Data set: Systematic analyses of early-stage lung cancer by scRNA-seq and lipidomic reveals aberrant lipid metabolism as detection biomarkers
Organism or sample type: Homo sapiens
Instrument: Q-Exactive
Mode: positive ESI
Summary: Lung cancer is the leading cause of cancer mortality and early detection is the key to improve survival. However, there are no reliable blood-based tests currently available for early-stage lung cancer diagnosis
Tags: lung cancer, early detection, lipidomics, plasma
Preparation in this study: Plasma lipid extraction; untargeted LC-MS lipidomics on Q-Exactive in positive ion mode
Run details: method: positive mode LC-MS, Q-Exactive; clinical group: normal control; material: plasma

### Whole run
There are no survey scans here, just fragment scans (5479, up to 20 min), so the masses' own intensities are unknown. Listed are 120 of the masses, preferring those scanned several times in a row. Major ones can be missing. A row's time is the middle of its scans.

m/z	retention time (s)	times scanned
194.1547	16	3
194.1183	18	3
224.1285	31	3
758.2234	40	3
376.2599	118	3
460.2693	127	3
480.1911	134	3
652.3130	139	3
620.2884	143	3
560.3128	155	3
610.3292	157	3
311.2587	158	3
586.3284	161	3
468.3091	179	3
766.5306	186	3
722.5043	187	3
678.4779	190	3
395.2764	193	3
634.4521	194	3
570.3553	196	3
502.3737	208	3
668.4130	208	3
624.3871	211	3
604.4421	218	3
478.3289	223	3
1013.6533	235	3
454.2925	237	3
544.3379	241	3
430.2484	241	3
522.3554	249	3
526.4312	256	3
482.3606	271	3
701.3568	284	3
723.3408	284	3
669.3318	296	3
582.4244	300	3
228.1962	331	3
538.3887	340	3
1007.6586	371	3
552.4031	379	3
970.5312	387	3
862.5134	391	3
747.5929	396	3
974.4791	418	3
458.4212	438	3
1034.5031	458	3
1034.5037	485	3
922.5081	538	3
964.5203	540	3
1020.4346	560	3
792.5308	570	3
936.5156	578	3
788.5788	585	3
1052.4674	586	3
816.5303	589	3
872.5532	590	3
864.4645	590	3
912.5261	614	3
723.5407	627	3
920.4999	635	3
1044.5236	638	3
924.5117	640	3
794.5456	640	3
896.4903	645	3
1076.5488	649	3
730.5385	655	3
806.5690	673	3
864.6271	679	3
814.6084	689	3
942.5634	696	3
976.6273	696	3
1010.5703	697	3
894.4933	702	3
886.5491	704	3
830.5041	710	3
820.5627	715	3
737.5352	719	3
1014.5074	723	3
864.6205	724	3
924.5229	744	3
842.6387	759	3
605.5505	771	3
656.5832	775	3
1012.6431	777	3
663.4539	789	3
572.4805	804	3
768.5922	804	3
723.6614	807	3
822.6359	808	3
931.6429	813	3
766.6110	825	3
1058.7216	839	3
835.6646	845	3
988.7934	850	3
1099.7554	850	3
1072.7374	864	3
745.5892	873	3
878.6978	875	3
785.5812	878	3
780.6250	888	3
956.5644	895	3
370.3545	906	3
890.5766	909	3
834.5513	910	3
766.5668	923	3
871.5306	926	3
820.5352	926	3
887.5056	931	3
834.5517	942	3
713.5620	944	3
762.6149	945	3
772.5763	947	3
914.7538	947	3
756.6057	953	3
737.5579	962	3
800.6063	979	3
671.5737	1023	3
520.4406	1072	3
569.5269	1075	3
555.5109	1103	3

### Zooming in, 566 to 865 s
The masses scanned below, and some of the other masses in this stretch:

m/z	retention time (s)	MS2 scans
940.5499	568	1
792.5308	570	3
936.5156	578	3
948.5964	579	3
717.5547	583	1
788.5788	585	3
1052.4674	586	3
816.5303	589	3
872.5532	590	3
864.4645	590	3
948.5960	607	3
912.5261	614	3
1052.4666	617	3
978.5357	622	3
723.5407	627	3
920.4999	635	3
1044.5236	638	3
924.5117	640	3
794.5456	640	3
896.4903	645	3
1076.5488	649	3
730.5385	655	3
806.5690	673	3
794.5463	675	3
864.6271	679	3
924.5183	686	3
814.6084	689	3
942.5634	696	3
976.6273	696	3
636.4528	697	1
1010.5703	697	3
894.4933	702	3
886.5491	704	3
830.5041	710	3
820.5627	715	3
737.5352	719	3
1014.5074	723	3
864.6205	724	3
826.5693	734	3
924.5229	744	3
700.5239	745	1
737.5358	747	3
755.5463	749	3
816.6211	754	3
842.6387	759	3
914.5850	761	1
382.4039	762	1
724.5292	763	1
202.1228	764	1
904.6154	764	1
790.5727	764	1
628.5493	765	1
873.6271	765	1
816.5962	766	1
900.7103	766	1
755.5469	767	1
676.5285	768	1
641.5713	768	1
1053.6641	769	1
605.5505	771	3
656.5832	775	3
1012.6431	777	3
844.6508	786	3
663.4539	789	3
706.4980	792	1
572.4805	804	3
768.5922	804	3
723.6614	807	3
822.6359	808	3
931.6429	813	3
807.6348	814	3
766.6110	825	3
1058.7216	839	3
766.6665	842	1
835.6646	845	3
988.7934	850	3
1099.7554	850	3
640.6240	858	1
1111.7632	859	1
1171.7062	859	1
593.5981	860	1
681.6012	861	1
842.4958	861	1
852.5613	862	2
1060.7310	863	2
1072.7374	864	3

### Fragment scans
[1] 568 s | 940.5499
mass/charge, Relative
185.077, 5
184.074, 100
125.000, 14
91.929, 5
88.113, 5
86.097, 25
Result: Low-mass fragments fit 88.113 C5H14N+, 86.097 C5H12N+.

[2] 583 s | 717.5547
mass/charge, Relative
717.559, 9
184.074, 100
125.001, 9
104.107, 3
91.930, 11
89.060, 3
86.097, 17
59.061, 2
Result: Tentative composition C39H78N2O7P+.
Fragment ions: 717.559: precursor; 125.001: C2H6O4P+; 86.097: C5H12N+

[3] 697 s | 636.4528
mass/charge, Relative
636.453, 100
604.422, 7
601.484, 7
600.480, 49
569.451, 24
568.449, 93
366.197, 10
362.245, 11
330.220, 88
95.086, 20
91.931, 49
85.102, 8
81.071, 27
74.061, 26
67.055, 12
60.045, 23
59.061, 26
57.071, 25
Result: Tentative composition C35H68Cl2NO4+.
Fragment ions: 636.453: precursor; 600.480: C35H67ClNO4+ loss of HCl; 568.449: C34H63ClNO3+; 366.197: C18H34Cl2NO2+; 362.245: C19H37ClNO3+; 330.220: C18H33ClNO2+; 95.086: C7H11+; 85.102: C6H13+; 81.071: C6H9+; 74.061: C3H8NO+; 67.055: C5H7+; 60.045: C2H6NO+; 57.071: C4H9+

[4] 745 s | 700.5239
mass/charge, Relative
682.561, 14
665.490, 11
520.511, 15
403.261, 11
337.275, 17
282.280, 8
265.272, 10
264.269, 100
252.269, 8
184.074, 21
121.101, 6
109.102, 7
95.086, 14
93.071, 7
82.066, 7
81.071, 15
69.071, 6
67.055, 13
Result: Tentative composition C39H75NO7P+. Likely class: Glycerophospholipids.
Fragment ions: 665.490: C39H70O6P+ loss of H2O + NH3; 520.511: C34H66NO2+; 403.261: C21H40O5P+; 337.275: C21H37O3+; 282.280: C18H36NO+; 264.269: C18H34N+; 252.269: C17H34N+; 121.101: C9H13+; 109.102: C8H13+; 95.086: C7H11+; 93.071: C7H9+; 82.066: C5H8N+; 81.071: C6H9+; 69.071: C5H9+; 67.055: C5H7+

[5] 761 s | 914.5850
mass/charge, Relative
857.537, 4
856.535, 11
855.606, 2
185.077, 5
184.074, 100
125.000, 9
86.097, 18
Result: Tentatively the lipid PC 44:10;O2 (C52H84NO10P, [M+H]+).
Fragment ions: 856.535: C49H77O10P+•; 125.000: C2H6O4P+; 86.097: C5H12N+

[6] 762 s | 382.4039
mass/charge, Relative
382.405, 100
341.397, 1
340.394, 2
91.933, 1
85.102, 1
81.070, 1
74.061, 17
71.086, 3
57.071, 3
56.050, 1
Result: [M+H]+ of C25H51NO; a weak lead is N-docosyl-N-methylacetamide, CCCCCCCCCCCCCCCCCCCCCCN(C)C(C)=O or something close to it. Likely class: Carboxylic acids and derivatives.
Fragment ions: 382.405: precursor; 340.394: C23H50N+ loss of C2H2O; 85.102: C6H13+; 81.070: C6H9+; 74.061: C3H8NO+; 71.086: C5H11+; 57.071: C4H9+; 56.050: C3H6N+

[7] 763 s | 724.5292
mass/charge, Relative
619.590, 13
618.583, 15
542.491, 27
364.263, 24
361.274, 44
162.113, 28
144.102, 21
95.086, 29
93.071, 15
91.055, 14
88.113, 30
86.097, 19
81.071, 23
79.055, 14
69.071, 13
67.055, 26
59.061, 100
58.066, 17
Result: Tentative composition C41H75NO7P+. Likely class: Glycerophospholipids.
Fragment ions: 364.263: C18H39NO4P+; 361.274: C23H37O3+; 162.113: C7H16NO3+; 144.102: C7H14NO2+; 95.086: C7H11+; 93.071: C7H9+; 91.055: C7H7+; 88.113: C5H14N+; 86.097: C5H12N+; 81.071: C6H9+; 79.055: C6H7+; 69.071: C5H9+; 67.055: C5H7+; 58.066: C3H8N+

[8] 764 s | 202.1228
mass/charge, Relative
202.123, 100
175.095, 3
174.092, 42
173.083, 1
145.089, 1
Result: Tentatively 6-ethoxy-2,4-dimethylquinoline, CCOc1ccc2nc(C)cc(C)c2c1 (C13H15NO, [M+H]+).
Ranked candidates for C13H15NO [M+H]+: 6-ethoxy-2,4-dimethylquinoline, CCOc1ccc2nc(C)cc(C)c2c1 (0.66); something else (0.34)
Fragment ions: 202.123: precursor; 174.092: C11H12NO+ loss of C2H4

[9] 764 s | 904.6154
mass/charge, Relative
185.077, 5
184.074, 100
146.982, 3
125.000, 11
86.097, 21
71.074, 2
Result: Tentative composition C51H87NO10P+. Likely class: Glycerophospholipids.
Fragment ions: 125.000: C2H6O4P+; 86.097: C5H12N+

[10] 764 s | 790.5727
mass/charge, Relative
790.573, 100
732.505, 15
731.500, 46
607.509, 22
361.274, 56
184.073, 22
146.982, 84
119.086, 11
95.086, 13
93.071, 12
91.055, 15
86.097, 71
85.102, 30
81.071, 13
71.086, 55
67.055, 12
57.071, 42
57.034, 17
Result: Tentatively the lipid PC O-36:4 (C44H82NO7P, [M+Na]+).
Fragment ions: 790.573: precursor; 731.500: C41H73NaO7P+ loss of C3H9N; 146.982: C2H5NaO4P+; 119.086: C9H11+; 95.086: C7H11+; 93.071: C7H9+; 91.055: C7H7+; 86.097: C5H12N+; 85.102: C6H13+; 81.071: C6H9+; 71.086: C5H11+; 67.055: C5H7+; 57.071: C4H9+; 57.034: C3H5O+

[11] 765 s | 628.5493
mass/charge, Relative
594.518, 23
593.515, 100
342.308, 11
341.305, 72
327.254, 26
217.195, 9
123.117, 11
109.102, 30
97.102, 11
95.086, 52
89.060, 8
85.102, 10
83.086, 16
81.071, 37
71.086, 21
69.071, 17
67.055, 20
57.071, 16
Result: Tentative composition C37H74NO6+.
Fragment ions: 593.515: C37H69O5+ loss of H2O + NH3; 341.305: C21H41O3+; 327.254: C19H35O4+; 217.195: C16H25+; 123.117: C9H15+; 109.102: C8H13+; 97.102: C7H13+; 95.086: C7H11+; 85.102: C6H13+; 83.086: C6H11+; 81.071: C6H9+; 71.086: C5H11+; 69.071: C5H9+; 67.055: C5H7+; 57.071: C4H9+

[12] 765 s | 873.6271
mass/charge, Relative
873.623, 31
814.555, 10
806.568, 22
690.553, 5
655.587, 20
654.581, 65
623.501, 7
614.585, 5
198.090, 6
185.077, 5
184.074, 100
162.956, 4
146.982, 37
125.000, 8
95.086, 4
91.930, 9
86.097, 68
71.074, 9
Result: Losses from the precursor: C3H9N to 814.555. Low-mass fragments fit 86.097 C5H12N+.

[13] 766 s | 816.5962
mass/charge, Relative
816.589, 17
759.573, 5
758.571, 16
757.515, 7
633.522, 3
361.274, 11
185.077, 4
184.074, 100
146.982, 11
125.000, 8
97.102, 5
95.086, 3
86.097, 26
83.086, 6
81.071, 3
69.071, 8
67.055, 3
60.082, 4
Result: Low-mass fragments fit 97.102 C7H13+, 86.097 C5H12N+, 83.086 C6H11+, 69.071 C5H9+.

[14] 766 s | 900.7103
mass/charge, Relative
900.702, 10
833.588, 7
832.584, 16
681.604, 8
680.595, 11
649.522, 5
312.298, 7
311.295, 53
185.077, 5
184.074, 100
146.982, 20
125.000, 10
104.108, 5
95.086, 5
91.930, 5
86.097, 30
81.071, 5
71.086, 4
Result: Low-mass fragments fit 95.086 C7H11+, 86.097 C5H12N+.

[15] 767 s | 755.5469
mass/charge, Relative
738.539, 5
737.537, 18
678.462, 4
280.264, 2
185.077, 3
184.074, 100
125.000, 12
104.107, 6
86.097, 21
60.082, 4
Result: Losses from the precursor: H2O to 737.537. Low-mass fragments fit 104.107 C5H14NO+, 86.097 C5H12N+.

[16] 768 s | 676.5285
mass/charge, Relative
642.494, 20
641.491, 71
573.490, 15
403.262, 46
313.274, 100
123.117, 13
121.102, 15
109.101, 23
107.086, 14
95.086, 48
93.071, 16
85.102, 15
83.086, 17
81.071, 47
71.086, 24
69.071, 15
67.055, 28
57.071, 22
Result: Candidate ion formulas, none certain: C37H75NO7P+, score 0.76. Top candidate: [M+H]+ of C37H74NO7P. Under C37H75NO7P+: fragments: 641.491 C37H70O6P+, 573.490 C37H65O4+, 403.262 C21H40O5P+, 313.274 C19H37O3+, 123.117 C9H15+, 121.102 C9H13+, 109.101 C8H13+, 107.086 C8H11+, 95.086 C7H11+, 93.071 C7H9+, 85.102 C6H13+, 83.086 C6H11+, 81.071 C6H9+, 71.086 C5H11+, 69.071 C5H9+, 67.055 C5H7+, 57.071 C4H9+. Losses from the precursor: H2O + NH3 to 641.491.

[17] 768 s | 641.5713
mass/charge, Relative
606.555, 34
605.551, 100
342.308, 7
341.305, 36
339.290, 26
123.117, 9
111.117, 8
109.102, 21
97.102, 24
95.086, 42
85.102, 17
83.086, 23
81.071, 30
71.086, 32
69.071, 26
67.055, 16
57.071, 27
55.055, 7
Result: Tentative composition C39H77O6+.
Fragment ions: 605.551: C39H73O4+ loss of 2 H2O; 341.305: C21H41O3+; 339.290: C21H39O3+; 123.117: C9H15+; 111.117: C8H15+; 109.102: C8H13+; 97.102: C7H13+; 95.086: C7H11+; 85.102: C6H13+; 83.086: C6H11+; 81.071: C6H9+; 71.086: C5H11+; 69.071: C5H9+; 67.055: C5H7+; 57.071: C4H9+; 55.055: C4H7+

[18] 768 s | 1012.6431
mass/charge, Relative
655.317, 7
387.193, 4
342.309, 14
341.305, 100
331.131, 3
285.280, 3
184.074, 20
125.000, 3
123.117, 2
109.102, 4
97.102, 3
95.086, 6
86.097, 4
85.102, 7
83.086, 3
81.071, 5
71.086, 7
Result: Low-mass fragments fit 95.086 C7H11+, 85.102 C6H13+, 71.086 C5H11+.

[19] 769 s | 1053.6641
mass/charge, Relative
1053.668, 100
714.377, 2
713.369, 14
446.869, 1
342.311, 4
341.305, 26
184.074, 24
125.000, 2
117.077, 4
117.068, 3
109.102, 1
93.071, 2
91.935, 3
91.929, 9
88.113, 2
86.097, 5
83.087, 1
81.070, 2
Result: Low-mass fragments fit 109.102 C8H13+, 93.071 C7H9+, 88.113 C5H14N+, 86.097 C5H12N+, 83.087 C6H11+, 81.070 C6H9+.

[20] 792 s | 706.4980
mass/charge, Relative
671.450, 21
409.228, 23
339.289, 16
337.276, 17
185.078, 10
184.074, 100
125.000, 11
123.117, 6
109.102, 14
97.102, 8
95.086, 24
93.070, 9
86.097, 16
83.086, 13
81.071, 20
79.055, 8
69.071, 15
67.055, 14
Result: Low-mass fragments fit 123.117 C9H15+, 109.102 C8H13+, 97.102 C7H13+, 95.086 C7H11+, 93.070 C7H9+, 86.097 C5H12N+, 83.086 C6H11+, 81.071 C6H9+, 79.055 C6H7+, 69.071 C5H9+, 67.055 C5H7+.

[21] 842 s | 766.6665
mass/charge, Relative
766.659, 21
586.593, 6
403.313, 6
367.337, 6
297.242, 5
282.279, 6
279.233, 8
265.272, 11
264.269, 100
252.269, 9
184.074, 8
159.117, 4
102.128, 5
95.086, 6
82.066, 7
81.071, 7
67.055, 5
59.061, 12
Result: Low-mass fragments fit 95.086 C7H11+, 82.066 C5H8N+, 81.071 C6H9+, 59.061 C2H7N2+.

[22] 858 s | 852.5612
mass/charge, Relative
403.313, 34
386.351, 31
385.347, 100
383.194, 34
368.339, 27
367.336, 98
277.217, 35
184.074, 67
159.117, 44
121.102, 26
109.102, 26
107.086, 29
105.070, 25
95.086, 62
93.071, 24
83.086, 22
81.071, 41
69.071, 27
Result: Low-mass fragments fit 159.117 C12H15+, 121.102 C9H13+, 109.102 C8H13+, 107.086 C8H11+, 105.070 C8H9+, 95.086 C7H11+, 93.071 C7H9+, 83.086 C6H11+, 81.071 C6H9+, 69.071 C5H9+.

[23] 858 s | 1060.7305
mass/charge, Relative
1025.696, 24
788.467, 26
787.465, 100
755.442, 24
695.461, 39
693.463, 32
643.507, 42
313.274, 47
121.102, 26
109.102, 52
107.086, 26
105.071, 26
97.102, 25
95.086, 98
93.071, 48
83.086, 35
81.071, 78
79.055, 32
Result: Losses from the precursor: H2O + NH3 to 1025.696. Low-mass fragments fit 121.102 C9H13+, 109.102 C8H13+, 107.086 C8H11+, 105.071 C8H9+, 97.102 C7H13+, 95.086 C7H11+, 93.071 C7H9+, 83.086 C6H11+, 81.071 C6H9+, 79.055 C6H7+.

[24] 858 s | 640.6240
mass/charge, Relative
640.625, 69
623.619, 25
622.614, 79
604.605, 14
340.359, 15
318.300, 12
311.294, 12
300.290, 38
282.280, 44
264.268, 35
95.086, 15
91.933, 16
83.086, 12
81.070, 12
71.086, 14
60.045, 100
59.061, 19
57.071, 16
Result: Tentatively the lipid Cer 40:0;O3 (C40H81NO4, [M+H]+).
Fragment ions: 640.625: precursor; 622.614: C40H80NO3+ loss of H2O; 604.605: C40H78NO2+ loss of 2 H2O; 340.359: C22H46NO+; 318.300: C18H40NO3+; 311.294: C20H39O2+; 300.290: C18H38NO2+; 282.280: C18H36NO+; 264.268: C18H34N+; 95.086: C7H11+; 83.086: C6H11+; 81.070: C6H9+; 71.086: C5H11+; 60.045: C2H6NO+; 57.071: C4H9+

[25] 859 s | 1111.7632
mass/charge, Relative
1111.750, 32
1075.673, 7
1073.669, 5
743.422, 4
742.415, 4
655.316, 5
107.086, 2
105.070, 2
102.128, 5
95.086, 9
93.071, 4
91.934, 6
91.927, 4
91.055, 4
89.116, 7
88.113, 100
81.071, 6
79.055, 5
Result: Low-mass fragments fit 102.128 C6H16N+, 95.086 C7H11+, 88.113 C5H14N+, 81.071 C6H9+.

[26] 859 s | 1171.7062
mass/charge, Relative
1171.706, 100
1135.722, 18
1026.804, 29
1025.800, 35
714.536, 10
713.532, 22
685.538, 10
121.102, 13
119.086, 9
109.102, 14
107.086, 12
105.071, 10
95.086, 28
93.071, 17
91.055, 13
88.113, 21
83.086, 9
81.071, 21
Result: Low-mass fragments fit 121.102 C9H13+, 119.086 C9H11+, 109.102 C8H13+, 107.086 C8H11+, 105.071 C8H9+, 95.086 C7H11+, 93.071 C7H9+, 91.055 C7H7+, 88.113 C5H14N+, 83.086 C6H11+, 81.071 C6H9+.

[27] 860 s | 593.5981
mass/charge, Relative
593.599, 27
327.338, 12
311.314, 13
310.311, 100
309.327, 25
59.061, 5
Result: Likely CCCCCCCCCCCCCCCCCC(=O)NCCNC(=O)CCCCCCCCCCCCCCCCC or a close isomer (C38H76N2O2, [M+H]+). Likely class: Fatty Acyls.
Fragment ions: 593.599: precursor; 327.338: C20H43N2O+; 310.311: C20H40NO+; 309.327: C20H41N2+; 59.061: C2H7N2+

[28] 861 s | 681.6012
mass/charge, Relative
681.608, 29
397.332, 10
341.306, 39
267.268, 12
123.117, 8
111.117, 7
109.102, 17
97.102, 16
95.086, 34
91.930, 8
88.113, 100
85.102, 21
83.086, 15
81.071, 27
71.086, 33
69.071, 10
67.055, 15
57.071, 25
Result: Tentative composition C42H81O6+. This scan alone may not settle the call.
Fragment ions: 681.608: precursor; 397.332: C24H45O4+; 341.306: C21H41O3+; 267.268: C18H35O+; 123.117: C9H15+; 111.117: C8H15+; 109.102: C8H13+; 97.102: C7H13+; 95.086: C7H11+; 85.102: C6H13+; 83.086: C6H11+; 81.071: C6H9+; 71.086: C5H11+; 69.071: C5H9+; 67.055: C5H7+; 57.071: C4H9+

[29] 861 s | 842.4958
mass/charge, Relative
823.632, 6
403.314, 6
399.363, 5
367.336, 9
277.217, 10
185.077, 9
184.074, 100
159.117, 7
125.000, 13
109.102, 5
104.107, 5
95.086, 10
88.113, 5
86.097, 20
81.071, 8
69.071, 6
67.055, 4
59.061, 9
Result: Low-mass fragments fit 95.086 C7H11+, 86.097 C5H12N+, 81.071 C6H9+, 69.071 C5H9+, 59.061 C2H7N2+.

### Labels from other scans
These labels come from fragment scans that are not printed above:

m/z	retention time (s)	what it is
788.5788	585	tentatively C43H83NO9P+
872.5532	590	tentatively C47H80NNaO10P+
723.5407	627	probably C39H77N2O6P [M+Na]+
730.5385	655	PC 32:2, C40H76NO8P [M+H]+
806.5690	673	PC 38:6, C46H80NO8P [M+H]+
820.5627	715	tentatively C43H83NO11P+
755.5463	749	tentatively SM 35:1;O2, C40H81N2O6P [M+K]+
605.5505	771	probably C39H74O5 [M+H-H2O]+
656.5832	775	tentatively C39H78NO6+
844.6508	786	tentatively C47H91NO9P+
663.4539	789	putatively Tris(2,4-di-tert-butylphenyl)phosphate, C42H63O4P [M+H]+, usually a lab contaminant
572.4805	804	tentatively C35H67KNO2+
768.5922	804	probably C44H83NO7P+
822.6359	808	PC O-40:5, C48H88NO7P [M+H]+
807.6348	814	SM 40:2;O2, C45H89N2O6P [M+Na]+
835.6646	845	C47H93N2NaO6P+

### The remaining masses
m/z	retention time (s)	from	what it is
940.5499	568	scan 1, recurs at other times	unassigned (perhaps background, or a peak's tail)
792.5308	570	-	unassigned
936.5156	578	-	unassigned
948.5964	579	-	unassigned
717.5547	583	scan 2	tentatively C39H78N2O7P+
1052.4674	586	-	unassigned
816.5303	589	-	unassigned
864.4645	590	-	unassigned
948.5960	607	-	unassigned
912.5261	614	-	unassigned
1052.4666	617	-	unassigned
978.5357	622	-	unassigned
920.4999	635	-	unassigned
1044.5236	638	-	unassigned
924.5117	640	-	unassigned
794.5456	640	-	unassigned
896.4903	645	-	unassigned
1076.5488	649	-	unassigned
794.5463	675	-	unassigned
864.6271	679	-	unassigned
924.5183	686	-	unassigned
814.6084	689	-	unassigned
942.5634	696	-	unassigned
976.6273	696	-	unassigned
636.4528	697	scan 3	tentatively C35H68Cl2NO4+
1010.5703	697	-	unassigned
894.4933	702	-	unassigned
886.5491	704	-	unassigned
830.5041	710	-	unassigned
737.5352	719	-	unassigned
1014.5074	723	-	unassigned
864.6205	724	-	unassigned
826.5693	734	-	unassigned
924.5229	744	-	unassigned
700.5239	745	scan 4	tentatively C39H75NO7P+
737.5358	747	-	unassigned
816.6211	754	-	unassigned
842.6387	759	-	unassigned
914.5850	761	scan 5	tentatively PC 44:10;O2, C52H84NO10P [M+H]+
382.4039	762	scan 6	tentatively N-docosyl-N-methylacetamide or an isomer, C25H51NO [M+H]+
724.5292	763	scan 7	tentatively C41H75NO7P+
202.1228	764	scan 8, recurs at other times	tentatively 6-ethoxy-2,4-dimethylquinoline, C13H15NO [M+H]+ (perhaps background, or a peak's tail)
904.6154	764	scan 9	tentatively C51H87NO10P+
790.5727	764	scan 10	tentatively PC O-36:4, C44H82NO7P [M+Na]+
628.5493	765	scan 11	tentatively C37H74NO6+
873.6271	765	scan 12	unassigned
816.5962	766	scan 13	unassigned
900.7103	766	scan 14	unassigned
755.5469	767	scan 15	unassigned
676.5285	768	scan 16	unassigned
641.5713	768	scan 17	tentatively C39H77O6+
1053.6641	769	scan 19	unassigned
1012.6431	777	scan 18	unassigned
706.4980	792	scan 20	unassigned
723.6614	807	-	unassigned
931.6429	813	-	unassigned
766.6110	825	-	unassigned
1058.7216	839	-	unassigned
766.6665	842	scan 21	unassigned
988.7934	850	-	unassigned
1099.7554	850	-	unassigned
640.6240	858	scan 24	tentatively Cer 40:0;O3, C40H81NO4 [M+H]+
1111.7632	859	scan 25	unassigned
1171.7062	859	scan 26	unassigned
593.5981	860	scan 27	likely CCCCCCCCCCCCCCCCCC(=O)NCCNC(=O)CCCCCCCCCCCCCCCCC or an isomer, C38H76N2O2 [M+H]+, usually a lab contaminant
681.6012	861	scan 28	tentatively C42H81O6+
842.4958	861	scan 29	unassigned
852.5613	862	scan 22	unassigned
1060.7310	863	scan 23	unassigned
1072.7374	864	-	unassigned